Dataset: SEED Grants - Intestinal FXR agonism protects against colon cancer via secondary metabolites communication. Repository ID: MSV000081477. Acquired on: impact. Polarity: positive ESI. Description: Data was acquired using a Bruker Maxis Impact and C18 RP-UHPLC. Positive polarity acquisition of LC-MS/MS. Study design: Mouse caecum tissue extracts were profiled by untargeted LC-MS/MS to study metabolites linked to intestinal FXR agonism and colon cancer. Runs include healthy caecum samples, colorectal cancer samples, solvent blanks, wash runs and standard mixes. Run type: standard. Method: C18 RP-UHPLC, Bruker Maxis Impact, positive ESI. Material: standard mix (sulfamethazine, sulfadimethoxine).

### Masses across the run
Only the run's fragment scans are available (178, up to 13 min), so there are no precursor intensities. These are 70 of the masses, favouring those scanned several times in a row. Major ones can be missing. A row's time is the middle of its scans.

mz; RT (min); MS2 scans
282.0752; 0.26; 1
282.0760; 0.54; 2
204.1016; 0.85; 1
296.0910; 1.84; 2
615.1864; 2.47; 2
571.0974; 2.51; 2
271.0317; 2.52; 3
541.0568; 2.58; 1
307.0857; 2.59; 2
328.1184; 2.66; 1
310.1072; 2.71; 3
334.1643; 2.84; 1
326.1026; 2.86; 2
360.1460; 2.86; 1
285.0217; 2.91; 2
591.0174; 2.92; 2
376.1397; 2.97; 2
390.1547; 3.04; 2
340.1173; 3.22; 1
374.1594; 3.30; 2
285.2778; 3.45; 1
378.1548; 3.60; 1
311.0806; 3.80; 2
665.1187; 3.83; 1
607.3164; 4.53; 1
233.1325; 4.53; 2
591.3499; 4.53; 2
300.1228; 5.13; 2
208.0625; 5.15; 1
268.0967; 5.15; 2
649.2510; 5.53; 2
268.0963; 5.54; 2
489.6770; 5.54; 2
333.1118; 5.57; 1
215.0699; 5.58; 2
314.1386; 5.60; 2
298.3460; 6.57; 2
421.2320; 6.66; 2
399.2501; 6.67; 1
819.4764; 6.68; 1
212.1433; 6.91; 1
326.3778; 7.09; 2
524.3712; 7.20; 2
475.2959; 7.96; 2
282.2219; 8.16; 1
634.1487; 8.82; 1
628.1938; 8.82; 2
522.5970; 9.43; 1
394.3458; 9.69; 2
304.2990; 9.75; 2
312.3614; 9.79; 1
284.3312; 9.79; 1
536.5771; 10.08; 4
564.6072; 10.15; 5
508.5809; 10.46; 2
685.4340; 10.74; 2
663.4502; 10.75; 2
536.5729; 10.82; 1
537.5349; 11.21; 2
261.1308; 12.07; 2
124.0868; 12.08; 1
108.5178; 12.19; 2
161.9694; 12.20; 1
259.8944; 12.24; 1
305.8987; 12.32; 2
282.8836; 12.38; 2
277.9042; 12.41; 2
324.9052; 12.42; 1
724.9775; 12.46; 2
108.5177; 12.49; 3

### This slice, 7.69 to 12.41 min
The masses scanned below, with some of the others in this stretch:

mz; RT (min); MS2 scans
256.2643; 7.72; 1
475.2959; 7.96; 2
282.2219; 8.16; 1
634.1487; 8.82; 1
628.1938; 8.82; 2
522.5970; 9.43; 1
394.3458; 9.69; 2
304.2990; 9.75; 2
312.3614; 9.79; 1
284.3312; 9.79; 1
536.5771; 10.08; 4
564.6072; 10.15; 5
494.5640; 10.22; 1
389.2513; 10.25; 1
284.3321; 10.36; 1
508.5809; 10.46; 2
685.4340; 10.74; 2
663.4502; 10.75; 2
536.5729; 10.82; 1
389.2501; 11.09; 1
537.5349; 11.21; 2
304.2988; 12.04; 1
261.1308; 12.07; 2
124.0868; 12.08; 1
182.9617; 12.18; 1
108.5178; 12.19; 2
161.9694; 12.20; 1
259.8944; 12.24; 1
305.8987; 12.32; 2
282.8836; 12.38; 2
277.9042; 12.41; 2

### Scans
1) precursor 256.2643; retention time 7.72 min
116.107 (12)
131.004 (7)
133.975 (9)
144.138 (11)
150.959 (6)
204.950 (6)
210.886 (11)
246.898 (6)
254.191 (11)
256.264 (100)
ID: Tentative composition C16H34NO+. This scan alone may not settle the call.

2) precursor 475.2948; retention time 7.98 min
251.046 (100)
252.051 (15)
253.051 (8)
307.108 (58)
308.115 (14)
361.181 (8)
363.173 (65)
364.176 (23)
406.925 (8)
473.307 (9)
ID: Likely formula C28H43O4P ([M+H]+, ion C28H44O4P+). This scan alone may not settle the call. (p = 0.78).
Peak formulas, by exact mass: 363.173: C20H28O4P+ | 308.115: C16H21O4P+• | 307.108: C16H20O4P+ | 251.046: C12H12O4P+

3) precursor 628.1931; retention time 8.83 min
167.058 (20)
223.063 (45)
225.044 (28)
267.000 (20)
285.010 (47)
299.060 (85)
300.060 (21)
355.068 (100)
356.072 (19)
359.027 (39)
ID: Likely siloxane background ion. (p = 0.95)

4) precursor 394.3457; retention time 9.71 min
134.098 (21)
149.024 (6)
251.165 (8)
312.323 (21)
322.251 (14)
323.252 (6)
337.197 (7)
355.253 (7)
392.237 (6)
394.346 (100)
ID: Tentative composition C28H44N+.

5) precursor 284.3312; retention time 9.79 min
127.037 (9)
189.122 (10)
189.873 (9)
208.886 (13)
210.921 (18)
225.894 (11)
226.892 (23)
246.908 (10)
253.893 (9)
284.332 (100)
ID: Tentative composition C19H42N+.

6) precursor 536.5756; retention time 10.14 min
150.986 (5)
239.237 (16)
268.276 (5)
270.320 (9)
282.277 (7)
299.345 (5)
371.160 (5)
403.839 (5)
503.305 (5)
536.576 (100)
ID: Tentative composition C36H74NO+.

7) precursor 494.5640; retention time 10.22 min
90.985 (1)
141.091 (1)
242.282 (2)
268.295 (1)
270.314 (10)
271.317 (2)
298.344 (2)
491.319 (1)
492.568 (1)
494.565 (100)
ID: Tentative composition C34H72N+.

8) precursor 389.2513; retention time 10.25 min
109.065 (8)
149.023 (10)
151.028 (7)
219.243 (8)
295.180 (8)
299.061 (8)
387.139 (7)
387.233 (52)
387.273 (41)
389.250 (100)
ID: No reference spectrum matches. Formula: undetermined. Fragments with one fitting formula: 109.065 C7H9O+.

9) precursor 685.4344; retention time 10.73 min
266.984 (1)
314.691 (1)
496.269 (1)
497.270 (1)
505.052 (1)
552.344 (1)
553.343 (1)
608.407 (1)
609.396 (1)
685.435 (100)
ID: Tentative composition C42H63NaO4P+. This scan alone may not settle the call.

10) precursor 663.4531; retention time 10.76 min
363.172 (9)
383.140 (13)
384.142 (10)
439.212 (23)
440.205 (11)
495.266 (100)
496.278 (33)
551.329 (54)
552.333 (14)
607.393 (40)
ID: Tentatively Tris(2,4-di-tert-butylphenyl)phosphate, CC(C)(C)c1ccc(OP(=O)(Oc2ccc(C(C)(C)C)cc2C(C)(C)C)Oc2ccc(C(C)(C)C)cc2C(C)(C)C)c(C(C)(C)C)c1 or a related isomer (C42H63O4P, [M+H]+). Another ion of the same compound would help confirm this. (p = 0.51).
Peak formulas, by exact mass: 607.393: C38H56O4P+ | 551.329: C34H48O4P+ | 495.266: C30H40O4P+ | 383.140: C22H24O4P+ | 363.172: C20H28O4P+

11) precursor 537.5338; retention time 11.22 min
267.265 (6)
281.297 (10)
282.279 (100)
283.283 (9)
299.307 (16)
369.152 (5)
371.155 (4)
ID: Likely formula C34H68N2O2 ([M+H]+, ion C34H69N2O2+). This scan alone may not settle the call. (p = 0.93).
Peak formulas, by exact mass: 282.279: C18H36NO+
Structure candidates for C34H68N2O2 [M+H]+, most likely first: N-[2-(hexadecanoylamino)ethyl]hexadecanamide, CCCCCCCCCCCCCCCC(=O)NCCNC(=O)CCCCCCCCCCCCCCC 0.45 | other 0.55

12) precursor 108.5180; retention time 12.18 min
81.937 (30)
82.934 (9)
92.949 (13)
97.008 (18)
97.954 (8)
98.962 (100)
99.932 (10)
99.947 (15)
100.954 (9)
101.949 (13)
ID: Likely inorganic or metal-containing ion. (p = 0.80)

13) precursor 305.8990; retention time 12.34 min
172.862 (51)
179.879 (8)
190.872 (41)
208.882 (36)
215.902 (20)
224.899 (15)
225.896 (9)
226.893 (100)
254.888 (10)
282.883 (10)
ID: Likely inorganic or metal-containing ion. (p = 0.80)

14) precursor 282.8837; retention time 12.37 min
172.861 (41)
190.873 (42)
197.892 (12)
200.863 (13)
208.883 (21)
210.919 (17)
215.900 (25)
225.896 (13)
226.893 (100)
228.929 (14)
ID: Likely inorganic or metal-containing ion. (p = 0.80)

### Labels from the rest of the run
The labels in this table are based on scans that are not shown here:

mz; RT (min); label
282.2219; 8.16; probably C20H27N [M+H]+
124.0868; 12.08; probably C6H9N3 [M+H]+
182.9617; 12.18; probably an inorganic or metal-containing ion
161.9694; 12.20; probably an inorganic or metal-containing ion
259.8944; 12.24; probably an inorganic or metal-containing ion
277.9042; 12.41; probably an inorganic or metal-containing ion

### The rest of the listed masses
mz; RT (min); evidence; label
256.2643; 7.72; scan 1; tentatively C16H34NO+
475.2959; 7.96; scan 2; probably C28H43O4P [M+H]+
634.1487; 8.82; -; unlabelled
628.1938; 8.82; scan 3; probably a siloxane background ion
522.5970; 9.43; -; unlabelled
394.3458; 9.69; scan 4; tentatively C28H44N+
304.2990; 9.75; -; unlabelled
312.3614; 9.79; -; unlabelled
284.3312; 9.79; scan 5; tentatively C19H42N+
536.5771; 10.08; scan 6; tentatively C36H74NO+
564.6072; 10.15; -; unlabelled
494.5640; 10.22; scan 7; tentatively C34H72N+
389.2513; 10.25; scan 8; unlabelled
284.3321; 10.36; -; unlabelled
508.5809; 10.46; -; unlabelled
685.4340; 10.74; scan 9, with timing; probably [M+Na]+ of the molecule that gives 663.4502 (tentatively Tris(2,4-di-tert-butylphenyl)phosphate or an isomer), usually a lab contaminant
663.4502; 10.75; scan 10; tentatively Tris(2,4-di-tert-butylphenyl)phosphate or an isomer, C42H63O4P [M+H]+, usually a lab contaminant
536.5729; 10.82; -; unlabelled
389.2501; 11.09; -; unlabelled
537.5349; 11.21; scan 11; probably C34H68N2O2 [M+H]+
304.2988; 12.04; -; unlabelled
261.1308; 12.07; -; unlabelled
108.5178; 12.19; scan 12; probably an inorganic or metal-containing ion
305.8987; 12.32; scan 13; probably an inorganic or metal-containing ion
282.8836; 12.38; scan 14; probably an inorganic or metal-containing ion

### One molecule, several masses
- At 10.75 min, 2 masses probably come from one molecule, tentatively Tris(2,4-di-tert-butylphenyl)phosphate or an isomer (C42H63O4P), usually a lab contaminant: 663.4502 [M+H]+ and 685.4340 [M+Na]+.